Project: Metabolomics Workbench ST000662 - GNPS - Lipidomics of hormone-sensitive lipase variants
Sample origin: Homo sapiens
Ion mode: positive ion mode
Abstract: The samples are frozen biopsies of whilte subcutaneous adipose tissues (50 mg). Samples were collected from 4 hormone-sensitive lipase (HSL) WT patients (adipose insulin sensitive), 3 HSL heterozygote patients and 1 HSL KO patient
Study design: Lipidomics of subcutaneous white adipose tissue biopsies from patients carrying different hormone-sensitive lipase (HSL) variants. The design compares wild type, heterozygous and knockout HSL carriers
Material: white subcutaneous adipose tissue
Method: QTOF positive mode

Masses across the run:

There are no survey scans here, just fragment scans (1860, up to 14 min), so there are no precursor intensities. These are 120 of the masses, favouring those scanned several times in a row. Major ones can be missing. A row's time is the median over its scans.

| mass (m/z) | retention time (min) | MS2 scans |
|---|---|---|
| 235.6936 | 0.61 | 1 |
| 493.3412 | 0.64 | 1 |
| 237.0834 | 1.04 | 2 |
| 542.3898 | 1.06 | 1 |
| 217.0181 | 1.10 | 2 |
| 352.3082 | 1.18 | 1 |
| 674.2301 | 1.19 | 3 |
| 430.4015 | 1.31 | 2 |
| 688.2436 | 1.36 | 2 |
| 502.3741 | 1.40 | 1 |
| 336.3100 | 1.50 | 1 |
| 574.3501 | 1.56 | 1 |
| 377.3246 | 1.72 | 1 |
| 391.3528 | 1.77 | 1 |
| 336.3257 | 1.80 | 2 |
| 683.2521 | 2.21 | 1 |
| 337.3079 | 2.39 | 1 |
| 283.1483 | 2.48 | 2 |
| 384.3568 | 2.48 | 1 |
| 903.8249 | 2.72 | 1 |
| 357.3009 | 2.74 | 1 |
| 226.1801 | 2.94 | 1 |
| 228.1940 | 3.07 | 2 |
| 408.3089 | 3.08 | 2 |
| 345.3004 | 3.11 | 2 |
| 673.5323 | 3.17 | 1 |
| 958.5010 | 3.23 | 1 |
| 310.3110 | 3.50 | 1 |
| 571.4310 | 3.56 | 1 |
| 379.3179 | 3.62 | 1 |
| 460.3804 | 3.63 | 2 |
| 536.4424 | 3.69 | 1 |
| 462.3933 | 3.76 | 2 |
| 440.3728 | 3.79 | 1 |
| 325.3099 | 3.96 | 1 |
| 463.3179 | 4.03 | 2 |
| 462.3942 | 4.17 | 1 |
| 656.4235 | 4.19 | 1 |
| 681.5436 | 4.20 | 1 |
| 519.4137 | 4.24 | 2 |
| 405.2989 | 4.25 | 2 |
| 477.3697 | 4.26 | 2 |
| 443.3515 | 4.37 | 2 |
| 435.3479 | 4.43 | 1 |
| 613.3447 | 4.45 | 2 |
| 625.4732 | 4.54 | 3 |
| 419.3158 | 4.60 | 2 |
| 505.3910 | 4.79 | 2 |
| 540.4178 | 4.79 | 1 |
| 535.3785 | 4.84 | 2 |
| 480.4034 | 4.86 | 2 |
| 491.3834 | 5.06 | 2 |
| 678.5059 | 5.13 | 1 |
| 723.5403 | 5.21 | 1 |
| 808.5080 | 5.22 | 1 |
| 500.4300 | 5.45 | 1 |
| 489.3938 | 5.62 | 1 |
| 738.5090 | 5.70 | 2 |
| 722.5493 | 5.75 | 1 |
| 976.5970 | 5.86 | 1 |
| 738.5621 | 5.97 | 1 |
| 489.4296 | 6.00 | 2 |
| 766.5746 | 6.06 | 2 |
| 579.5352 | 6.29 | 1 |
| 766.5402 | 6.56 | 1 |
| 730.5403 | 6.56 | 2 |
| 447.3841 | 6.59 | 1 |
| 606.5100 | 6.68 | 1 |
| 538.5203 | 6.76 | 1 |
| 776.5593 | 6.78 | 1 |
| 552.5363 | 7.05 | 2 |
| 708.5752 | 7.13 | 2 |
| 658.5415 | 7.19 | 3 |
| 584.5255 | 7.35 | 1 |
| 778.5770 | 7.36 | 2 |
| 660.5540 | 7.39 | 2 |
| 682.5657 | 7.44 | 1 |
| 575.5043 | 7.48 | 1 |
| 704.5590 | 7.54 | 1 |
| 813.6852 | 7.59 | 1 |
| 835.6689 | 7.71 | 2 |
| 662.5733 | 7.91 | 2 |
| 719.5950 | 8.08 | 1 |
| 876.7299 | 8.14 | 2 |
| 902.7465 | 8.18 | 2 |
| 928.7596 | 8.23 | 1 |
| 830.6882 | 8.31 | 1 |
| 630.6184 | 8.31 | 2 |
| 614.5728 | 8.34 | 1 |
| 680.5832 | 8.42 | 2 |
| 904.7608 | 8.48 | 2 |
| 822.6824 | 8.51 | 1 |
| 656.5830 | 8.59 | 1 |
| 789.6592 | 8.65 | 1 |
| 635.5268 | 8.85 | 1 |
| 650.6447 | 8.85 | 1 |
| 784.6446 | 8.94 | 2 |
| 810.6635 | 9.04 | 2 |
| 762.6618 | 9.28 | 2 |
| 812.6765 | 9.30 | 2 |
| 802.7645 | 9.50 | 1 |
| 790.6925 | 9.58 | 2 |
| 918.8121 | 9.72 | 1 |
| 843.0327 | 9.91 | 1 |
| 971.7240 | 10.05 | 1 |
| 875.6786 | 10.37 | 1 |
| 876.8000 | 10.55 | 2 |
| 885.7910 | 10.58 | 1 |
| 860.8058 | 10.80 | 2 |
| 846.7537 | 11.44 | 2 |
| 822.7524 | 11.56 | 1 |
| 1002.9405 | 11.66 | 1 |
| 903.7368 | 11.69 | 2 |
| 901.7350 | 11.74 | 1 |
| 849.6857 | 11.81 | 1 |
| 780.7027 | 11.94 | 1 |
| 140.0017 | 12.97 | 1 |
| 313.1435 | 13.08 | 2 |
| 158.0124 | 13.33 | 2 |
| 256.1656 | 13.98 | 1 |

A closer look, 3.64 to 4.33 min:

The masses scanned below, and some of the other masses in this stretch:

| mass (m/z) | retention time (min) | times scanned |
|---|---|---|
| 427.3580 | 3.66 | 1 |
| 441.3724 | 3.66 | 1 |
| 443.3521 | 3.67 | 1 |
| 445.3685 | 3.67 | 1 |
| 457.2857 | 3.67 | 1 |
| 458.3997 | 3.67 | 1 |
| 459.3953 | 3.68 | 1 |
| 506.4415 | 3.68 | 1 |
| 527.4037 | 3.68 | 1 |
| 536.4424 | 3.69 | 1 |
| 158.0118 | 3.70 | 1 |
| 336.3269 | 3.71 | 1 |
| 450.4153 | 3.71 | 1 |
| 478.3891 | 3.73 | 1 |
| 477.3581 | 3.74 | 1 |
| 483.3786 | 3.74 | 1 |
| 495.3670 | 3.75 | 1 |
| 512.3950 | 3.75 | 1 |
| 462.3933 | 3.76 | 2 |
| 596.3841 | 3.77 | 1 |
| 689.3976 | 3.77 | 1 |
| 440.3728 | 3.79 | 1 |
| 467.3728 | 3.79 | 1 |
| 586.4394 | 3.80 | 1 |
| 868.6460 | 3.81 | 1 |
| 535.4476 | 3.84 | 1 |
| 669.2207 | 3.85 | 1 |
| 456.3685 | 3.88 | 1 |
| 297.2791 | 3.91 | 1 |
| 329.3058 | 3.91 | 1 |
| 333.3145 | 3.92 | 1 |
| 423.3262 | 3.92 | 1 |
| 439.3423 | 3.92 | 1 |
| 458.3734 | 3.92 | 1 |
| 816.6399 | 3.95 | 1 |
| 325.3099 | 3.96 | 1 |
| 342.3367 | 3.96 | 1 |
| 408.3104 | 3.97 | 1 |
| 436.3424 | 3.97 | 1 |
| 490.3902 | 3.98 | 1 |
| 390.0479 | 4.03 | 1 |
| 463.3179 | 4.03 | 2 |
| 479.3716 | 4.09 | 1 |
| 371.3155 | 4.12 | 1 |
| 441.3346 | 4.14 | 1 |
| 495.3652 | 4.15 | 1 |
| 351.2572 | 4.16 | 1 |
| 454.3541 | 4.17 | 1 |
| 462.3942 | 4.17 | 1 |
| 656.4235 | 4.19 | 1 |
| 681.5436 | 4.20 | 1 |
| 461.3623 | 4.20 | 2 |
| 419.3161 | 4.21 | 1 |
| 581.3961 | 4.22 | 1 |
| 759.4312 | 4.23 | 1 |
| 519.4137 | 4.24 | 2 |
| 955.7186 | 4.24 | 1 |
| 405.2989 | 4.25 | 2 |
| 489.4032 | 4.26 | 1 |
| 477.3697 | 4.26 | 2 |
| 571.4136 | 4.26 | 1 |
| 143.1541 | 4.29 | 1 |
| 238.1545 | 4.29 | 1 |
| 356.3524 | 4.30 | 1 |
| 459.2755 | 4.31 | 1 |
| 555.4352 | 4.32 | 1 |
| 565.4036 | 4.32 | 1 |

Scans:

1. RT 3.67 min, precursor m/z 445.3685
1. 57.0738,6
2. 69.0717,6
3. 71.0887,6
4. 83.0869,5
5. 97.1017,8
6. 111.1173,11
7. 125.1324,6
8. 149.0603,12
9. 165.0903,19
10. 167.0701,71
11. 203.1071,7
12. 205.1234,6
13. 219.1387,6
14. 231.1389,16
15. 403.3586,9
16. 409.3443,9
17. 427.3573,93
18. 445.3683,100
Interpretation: Ion formula probably C29H49O3+. Another ion of the same compound would help confirm this.
Annotated peaks:
97.1017: C7H13+
111.1173: C8H15+
125.1324: C9H17+
149.0603: C9H9O2+
167.0701: C9H11O3+
203.1071: C13H15O2+
205.1234: C13H17O2+
219.1387: C14H19O2+
231.1389: C15H19O2+
403.3586: C27H47O2+
427.3573: C29H47O2+
445.3683: precursor

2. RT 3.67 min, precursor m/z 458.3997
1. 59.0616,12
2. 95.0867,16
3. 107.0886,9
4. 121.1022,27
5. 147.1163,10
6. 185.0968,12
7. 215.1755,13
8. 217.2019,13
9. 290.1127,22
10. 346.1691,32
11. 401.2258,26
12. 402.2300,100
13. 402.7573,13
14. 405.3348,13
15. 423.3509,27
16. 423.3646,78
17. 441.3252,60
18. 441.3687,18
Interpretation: Ion formula probably C30H52NO2+.

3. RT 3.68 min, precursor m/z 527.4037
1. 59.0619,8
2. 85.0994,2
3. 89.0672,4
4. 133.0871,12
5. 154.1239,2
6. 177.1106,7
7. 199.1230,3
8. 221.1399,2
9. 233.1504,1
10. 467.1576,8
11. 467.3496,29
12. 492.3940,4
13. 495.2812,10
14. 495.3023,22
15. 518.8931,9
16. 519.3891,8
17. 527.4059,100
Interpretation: Small ions: 154.1239 C9H16NO+, 133.0871 C6H13O3+. Often a marker: 133.0871 (polyethylene glycol unit); isomers are possible.

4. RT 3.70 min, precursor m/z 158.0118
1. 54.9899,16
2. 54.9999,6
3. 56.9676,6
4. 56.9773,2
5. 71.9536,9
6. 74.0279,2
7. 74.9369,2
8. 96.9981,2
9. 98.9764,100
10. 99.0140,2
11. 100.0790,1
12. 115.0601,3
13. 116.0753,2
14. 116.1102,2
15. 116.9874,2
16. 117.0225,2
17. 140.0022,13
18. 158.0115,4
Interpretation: Reads as inorganic or metal-containing ion.

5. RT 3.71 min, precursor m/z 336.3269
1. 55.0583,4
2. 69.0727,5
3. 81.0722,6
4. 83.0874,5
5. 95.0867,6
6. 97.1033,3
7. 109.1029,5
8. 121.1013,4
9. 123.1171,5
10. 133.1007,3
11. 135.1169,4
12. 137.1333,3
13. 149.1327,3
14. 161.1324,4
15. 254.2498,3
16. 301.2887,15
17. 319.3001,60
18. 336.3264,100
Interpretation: Composition C22H42NO+; not identified further.
Annotated peaks:
95.0867: C7H11+
121.1013: C9H13+
123.1171: C9H15+
133.1007: C10H13+
135.1169: C10H15+
137.1333: C10H17+
149.1327: C11H17+
161.1324: C12H17+
254.2498: C16H32NO+
301.2887: C22H37+
319.3001: C22H39O+
336.3264: precursor

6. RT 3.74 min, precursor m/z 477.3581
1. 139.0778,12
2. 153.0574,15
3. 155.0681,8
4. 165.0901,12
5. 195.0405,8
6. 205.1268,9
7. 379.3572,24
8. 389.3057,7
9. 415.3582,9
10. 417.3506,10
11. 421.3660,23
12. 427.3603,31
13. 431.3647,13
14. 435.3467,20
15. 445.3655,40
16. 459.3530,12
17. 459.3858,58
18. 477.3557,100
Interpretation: Ion formula probably C29H49O5+.

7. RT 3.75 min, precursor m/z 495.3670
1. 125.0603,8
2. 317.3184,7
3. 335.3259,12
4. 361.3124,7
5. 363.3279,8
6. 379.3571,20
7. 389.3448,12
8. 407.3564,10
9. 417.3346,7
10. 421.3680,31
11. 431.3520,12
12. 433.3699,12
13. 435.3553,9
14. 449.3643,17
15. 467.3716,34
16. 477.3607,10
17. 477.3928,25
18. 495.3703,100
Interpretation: Ion formula probably C29H51O6+. This scan alone may not settle the call.
Annotated peaks:
125.0603: C7H9O2+
361.3124: C24H41O2+
363.3279: C24H43O2+
379.3571: C25H47O2+
389.3448: C26H45O2+
421.3680: C27H49O3+
431.3520: C28H47O3+
433.3699: C28H49O3+
449.3643: C28H49O4+
467.3716: C28H51O5+
477.3607: C29H49O5+
495.3703: precursor

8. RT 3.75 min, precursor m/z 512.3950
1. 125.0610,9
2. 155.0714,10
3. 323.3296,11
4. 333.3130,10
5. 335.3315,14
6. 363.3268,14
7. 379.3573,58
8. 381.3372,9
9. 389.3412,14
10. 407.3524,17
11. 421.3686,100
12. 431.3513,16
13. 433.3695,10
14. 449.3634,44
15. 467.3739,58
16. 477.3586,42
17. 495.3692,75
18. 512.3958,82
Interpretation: C29H54NO6+; most likely C29H50O6 as [M+NH4]+. No structure assigned.
Annotated peaks:
125.0610: C7H9O2+
155.0714: C8H11O3+
335.3315: C23H43O+
363.3268: C24H43O2+
379.3573: C25H47O2+
381.3372: C24H45O3+
389.3412: C26H45O2+
407.3524: C26H47O3+
421.3686: C27H49O3+
431.3513: C28H47O3+
433.3695: C28H49O3+
449.3634: C28H49O4+
467.3739: C28H51O5+
477.3586: C29H49O5+
495.3692: C29H51O6+
512.3958: precursor

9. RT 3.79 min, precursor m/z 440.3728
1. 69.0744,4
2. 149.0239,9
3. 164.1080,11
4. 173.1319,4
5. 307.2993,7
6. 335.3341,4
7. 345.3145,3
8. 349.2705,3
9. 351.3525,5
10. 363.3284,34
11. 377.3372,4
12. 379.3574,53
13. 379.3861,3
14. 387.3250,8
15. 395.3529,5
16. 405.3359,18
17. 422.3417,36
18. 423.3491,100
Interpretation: Ion formula probably C26H50NO4+.
Annotated peaks:
164.1080: C10H14NO+
307.2993: C21H39O+
363.3284: C24H43O2+
379.3574: C25H47O2+
387.3250: C26H43O2+
395.3529: C25H47O3+
405.3359: C26H45O3+
422.3417: C26H46O4+•
423.3491: C26H47O4+

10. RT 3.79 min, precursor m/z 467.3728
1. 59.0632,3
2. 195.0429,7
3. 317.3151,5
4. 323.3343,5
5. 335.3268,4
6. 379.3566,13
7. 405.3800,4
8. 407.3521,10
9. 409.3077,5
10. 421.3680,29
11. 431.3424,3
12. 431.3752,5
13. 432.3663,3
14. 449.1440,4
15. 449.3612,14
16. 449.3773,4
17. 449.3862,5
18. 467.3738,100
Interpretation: Ion formula probably C28H51O5+.
Annotated peaks:
379.3566: C25H47O2+
407.3521: C26H47O3+
421.3680: C27H49O3+
449.3612: C28H49O4+
467.3738: precursor

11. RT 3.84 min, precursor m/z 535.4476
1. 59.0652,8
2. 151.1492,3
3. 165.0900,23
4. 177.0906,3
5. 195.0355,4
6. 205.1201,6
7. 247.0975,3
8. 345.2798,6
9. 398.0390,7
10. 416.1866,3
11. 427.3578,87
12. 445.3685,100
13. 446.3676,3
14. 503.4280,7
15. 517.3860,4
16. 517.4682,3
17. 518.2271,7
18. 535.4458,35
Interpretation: Tentative formulas, best first: C32H59N2O4+ 0.47.

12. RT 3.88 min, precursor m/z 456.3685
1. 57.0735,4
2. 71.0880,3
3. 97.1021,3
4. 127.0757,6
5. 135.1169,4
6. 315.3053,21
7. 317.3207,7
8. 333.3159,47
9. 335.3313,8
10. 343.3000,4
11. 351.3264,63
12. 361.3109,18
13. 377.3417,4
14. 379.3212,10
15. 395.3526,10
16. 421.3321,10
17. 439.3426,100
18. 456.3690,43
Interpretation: C26H50NO5+; most likely C26H46O5 as [M+NH4]+. No structure assigned. Likely class: Fatty Acyls.
Annotated peaks:
127.0757: C7H11O2+
315.3053: C23H39+
317.3207: C23H41+
333.3159: C23H41O+
335.3313: C23H43O+
351.3264: C23H43O2+
361.3109: C24H41O2+
377.3417: C25H45O2+
379.3212: C24H43O3+
395.3526: C25H47O3+
421.3321: C26H45O4+
439.3426: C26H47O5+
456.3690: precursor
Chance of each structure for C26H46O5 [M+NH4]+:
CCCCCCCCCCCCCCCCCC=C1CC(CO)(COC(C)=O)OC1=O: 0.46
other: 0.54

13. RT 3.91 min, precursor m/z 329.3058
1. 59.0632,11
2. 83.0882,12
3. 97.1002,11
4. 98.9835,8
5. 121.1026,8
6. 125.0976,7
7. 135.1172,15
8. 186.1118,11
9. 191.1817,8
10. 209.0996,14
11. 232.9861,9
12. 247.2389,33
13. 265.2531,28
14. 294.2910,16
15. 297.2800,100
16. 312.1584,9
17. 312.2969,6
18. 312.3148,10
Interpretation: Neutral losses: CH4O to 297.2800.

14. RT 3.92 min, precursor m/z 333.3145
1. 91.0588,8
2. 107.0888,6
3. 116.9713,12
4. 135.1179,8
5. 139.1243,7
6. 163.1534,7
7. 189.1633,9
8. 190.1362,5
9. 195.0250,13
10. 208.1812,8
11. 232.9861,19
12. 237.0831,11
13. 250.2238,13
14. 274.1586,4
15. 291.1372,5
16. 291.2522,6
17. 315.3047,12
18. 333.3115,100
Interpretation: Neutral losses: H2O to 315.3047. Small ions: 135.1179 C10H15+.

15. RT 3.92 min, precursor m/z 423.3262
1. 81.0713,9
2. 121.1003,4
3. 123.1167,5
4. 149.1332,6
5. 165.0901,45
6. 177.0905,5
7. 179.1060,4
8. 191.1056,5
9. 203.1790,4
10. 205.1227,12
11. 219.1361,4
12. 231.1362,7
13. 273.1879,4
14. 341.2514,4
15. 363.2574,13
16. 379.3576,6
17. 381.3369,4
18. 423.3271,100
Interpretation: Ion formula probably C29H43O2+. The call may need more than this one scan.

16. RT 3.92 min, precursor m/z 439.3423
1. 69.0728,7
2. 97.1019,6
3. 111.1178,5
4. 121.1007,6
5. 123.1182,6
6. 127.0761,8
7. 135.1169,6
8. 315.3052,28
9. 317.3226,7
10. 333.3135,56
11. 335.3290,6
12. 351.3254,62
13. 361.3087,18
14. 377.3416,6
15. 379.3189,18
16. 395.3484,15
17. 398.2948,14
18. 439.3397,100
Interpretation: Comes out with scan 12, and together they fit one molecule, C26H46O5, as [M+NH4]+ there and [M+H]+ here. From this scan alone: Tentative formulas, best first: C27H43N4O+ 0.16. Small ions: 135.1169 C10H15+, 127.0761 C7H11O2+, 123.1182 C9H15+, 121.1007 C9H13+, 111.1178 C8H15+, 97.1019 C7H13+.

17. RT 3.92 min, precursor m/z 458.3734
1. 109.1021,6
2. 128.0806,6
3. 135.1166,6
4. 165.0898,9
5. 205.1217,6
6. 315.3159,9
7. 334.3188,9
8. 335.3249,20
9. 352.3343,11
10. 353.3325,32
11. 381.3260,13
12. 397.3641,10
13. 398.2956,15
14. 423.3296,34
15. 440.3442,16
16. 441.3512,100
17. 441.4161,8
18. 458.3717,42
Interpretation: Ion formula probably C28H48N3O2+.
Annotated peaks:
109.1021: C8H13+
135.1166: C10H15+
352.3343: C21H42N3O+
381.3260: C26H41N2+
398.2956: C25H38N2O2+•
441.3512: C28H45N2O2+
458.3717: precursor

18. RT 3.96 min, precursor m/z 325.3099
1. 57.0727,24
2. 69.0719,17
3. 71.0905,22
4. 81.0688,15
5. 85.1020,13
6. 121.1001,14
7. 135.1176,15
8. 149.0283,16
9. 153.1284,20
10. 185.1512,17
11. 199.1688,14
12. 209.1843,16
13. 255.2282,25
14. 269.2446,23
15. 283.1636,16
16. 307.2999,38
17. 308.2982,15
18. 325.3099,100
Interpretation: Likely the lipid FA 21:1 (C21H40O2, [M+H]+).

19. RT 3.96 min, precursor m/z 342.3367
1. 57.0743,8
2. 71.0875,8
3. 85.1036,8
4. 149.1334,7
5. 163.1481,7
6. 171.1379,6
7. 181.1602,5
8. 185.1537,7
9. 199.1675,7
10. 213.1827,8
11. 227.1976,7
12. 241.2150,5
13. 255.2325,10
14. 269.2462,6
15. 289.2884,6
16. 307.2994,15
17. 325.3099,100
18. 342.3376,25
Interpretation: Comes out with scan 18, and together they fit one molecule, C21H40O2, as [M+H]+ there and [M+NH4]+ here. That would make the ion C21H44NO2+.
Annotated peaks:
149.1334: C11H17+
163.1481: C12H19+
171.1379: C10H19O2+
181.1602: C12H21O+
185.1537: C11H21O2+
255.2325: C16H31O2+
289.2884: C21H37+
307.2994: C21H39O+
325.3099: C21H41O2+
342.3376: precursor
Chance of each structure for C21H40O2 [M+NH4]+:
10-[(1R,2S)-2-octylcyclopropyl]decanoic acid, CCCCCCCCC1CC1CCCCCCCCCC(=O)O: 0.10
other: 0.90

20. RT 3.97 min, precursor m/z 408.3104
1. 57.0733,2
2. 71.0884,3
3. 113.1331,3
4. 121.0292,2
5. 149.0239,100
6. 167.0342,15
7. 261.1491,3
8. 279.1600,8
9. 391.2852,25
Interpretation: C24H42NO4+; most likely C24H38O4 as [M+NH4]+. No structure assigned.
Annotated peaks:
149.0239: C8H5O3+
167.0342: C8H7O4+
279.1600: C16H23O4+
391.2852: C24H39O4+

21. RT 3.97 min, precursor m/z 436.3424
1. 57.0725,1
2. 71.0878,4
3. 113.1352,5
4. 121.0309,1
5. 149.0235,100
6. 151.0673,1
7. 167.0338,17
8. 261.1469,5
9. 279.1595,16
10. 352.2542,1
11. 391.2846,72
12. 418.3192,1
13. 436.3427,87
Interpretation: C26H46NO4+; most likely C26H42O4 as [M+NH4]+. No structure assigned. Likely class: Benzene and substituted derivatives.
Annotated peaks:
149.0235: C8H5O3+
167.0338: C8H7O4+
279.1595: C16H23O4+
391.2846: C24H39O4+
436.3427: precursor

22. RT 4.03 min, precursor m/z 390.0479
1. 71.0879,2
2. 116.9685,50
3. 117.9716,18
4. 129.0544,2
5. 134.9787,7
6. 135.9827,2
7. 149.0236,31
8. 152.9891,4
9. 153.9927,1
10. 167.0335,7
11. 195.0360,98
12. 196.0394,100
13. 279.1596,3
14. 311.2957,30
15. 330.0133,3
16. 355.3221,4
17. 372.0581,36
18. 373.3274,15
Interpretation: Not annotated.

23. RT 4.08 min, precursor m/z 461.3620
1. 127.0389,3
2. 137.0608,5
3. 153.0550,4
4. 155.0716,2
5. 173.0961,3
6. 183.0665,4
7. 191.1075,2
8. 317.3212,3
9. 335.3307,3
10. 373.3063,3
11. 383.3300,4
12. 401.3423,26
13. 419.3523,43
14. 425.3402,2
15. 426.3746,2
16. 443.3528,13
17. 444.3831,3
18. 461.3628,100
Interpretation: Composition C29H49O4+; not identified further.
Annotated peaks:
127.0389: C6H7O3+
137.0608: C8H9O2+
153.0550: C8H9O3+
155.0716: C8H11O3+
173.0961: C12H13O+
183.0665: C9H11O4+
191.1075: C12H15O2+
317.3212: C23H41+
335.3307: C23H43O+
383.3300: C27H43O+
401.3423: C27H45O2+
419.3523: C27H47O3+
425.3402: C29H45O2+
443.3528: C29H47O3+
461.3628: precursor

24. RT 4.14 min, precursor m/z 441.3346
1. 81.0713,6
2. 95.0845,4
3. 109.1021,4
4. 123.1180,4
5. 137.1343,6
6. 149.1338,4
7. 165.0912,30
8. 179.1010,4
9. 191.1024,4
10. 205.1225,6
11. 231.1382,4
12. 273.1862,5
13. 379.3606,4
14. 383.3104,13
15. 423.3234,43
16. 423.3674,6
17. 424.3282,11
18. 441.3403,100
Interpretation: Ion formula probably C29H45O3+. The call may need more than this one scan.

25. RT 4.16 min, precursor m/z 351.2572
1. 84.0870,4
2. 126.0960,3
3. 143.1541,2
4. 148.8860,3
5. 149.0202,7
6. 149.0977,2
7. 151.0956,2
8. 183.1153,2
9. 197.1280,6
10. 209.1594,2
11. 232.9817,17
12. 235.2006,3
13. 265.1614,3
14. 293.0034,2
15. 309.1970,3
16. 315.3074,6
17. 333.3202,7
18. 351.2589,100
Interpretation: Small ions: 143.1541 C8H19N2+.

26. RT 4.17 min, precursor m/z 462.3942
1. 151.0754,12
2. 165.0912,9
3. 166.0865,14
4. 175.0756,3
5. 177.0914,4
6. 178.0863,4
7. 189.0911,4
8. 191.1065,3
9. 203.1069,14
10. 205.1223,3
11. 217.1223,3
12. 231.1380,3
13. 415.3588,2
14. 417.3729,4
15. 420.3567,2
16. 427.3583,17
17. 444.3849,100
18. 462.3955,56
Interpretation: Ion formula probably C29H52NO3+.
Annotated peaks:
151.0754: C9H11O2+
165.0912: C10H13O2+
166.0865: C9H12NO2+
177.0914: C11H13O2+
178.0863: C10H12NO2+
203.1069: C13H15O2+
427.3583: C29H47O2+
444.3849: C29H50NO2+
462.3955: precursor

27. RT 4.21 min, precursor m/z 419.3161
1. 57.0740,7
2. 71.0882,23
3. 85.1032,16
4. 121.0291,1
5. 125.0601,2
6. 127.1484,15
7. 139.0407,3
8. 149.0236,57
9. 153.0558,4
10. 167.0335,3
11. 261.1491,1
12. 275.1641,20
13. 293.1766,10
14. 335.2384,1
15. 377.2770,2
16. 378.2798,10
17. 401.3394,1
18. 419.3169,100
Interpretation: Likely Diisononyl phthalate, CC(C)CCCCCCOC(=O)c1ccccc1C(=O)OCCCCCCC(C)C or a close isomer (C26H42O4, [M+H]+). Likely class: Benzene and substituted derivatives.
Annotated peaks:
127.1484: C9H19+
149.0236: C8H5O3+
153.0558: C8H9O3+
167.0335: C8H7O4+
275.1641: C17H23O3+
293.1766: C17H25O4+
378.2798: C23H38O4+•
419.3169: precursor
Chance of each structure for C26H42O4 [M+H]+:
Diisononyl phthalate, CC(C)CCCCCCOC(=O)c1ccccc1C(=O)OCCCCCCC(C)C: 0.41
Bis(3,5,5-trimethylhexyl) phthalate, CC(CCOC(=O)c1ccccc1C(=O)OCCC(C)CC(C)(C)C)CC(C)(C)C: 0.08
other: 0.51

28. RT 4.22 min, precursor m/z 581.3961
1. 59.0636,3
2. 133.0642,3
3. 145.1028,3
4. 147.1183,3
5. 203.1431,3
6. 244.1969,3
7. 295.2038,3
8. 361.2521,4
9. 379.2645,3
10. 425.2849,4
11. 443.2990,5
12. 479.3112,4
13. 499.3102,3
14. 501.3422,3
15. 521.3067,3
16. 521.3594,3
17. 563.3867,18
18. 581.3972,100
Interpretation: Neutral losses: H2O to 563.3867.

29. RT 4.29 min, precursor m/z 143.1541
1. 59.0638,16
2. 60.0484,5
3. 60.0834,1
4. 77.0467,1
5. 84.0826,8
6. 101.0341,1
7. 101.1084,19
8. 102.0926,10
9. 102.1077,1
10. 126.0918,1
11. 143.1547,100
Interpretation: Ion formula probably C8H19N2+. The call may need more than this one scan.

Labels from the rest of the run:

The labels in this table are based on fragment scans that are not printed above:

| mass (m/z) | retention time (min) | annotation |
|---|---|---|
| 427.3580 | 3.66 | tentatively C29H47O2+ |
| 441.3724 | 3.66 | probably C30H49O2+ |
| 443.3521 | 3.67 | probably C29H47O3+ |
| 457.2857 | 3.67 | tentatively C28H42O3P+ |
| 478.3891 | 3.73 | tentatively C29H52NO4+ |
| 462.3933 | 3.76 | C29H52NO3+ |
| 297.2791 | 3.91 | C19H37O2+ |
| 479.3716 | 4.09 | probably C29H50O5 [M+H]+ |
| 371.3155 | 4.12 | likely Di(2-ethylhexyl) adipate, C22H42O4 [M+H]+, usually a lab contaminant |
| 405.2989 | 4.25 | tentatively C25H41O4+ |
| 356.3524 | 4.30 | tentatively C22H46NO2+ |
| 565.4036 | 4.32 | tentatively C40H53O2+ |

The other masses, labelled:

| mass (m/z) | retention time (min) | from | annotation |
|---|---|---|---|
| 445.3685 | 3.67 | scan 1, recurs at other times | tentatively C29H49O3+ (perhaps background, or a peak's tail) |
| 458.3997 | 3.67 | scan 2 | tentatively C30H52NO2+ |
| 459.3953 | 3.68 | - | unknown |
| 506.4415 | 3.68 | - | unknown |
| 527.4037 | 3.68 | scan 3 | unknown |
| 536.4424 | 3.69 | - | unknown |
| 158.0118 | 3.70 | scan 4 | probably an inorganic or metal-containing ion |
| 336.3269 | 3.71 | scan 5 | C22H42NO+ |
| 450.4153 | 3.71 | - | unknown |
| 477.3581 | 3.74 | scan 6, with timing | probably [M+H-H2O]+ of the molecule that gives 512.3950 (C29H50O6) |
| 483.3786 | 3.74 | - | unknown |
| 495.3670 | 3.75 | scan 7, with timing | probably [M+H]+ of the molecule that gives 512.3950 (C29H50O6) |
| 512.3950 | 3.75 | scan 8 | probably C29H50O6 [M+NH4]+ |
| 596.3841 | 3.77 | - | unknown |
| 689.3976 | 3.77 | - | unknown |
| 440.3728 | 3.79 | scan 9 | tentatively C26H50NO4+ |
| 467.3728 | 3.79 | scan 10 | tentatively C28H51O5+ |
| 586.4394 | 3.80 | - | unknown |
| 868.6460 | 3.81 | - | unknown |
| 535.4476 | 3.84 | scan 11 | unknown |
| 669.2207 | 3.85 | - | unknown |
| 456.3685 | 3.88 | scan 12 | probably C26H46O5 [M+NH4]+ |
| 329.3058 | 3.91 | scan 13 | unknown |
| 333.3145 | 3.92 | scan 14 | unknown |
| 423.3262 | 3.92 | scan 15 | tentatively C29H43O2+ |
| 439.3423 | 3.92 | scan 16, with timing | probably [M+H]+ of the molecule that gives 456.3685 (C26H46O5) |
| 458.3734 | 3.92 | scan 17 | tentatively C28H48N3O2+ |
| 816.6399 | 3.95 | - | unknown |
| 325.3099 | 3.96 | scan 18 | likely FA 21:1, C21H40O2 [M+H]+ |
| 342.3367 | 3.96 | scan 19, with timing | probably [M+NH4]+ of the molecule that gives 325.3099 (likely FA 21:1) |
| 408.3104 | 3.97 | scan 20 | probably C24H38O4 [M+NH4]+ |
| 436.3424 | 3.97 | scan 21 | probably C26H42O4 [M+NH4]+ |
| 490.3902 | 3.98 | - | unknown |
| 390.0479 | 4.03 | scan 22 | unknown |
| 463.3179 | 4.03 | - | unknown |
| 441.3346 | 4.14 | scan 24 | tentatively C29H45O3+ |
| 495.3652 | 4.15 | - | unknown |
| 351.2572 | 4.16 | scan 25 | unknown |
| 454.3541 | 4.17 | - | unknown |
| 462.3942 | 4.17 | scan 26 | tentatively C29H52NO3+ |
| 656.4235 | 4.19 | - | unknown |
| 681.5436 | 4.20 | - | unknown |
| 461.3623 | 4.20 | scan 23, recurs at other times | C29H49O4+ (perhaps background, or a peak's tail) |
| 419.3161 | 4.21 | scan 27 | likely Diisononyl phthalate or an isomer, C26H42O4 [M+H]+, usually a lab contaminant |
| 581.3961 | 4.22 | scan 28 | unknown |
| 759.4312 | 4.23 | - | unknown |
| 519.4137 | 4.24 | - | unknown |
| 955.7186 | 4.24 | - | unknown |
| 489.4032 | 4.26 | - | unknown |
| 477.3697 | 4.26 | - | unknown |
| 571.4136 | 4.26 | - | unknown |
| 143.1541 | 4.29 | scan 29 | tentatively C8H19N2+ |
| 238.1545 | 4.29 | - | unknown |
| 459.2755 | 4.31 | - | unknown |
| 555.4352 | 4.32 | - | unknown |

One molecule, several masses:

- At 3.75 min, 3 masses probably come from one molecule, C29H50O6: 512.3950 [M+NH4]+, 495.3670 [M+H]+ and 477.3581 [M+H-H2O]+.
- At 3.88 min, 2 masses probably come from one molecule, C26H46O5: 456.3685 [M+NH4]+ and 439.3423 [M+H]+.
- At 3.96 min, 2 masses probably come from one molecule, likely FA 21:1 (C21H40O2): 325.3099 [M+H]+ and 342.3367 [M+NH4]+.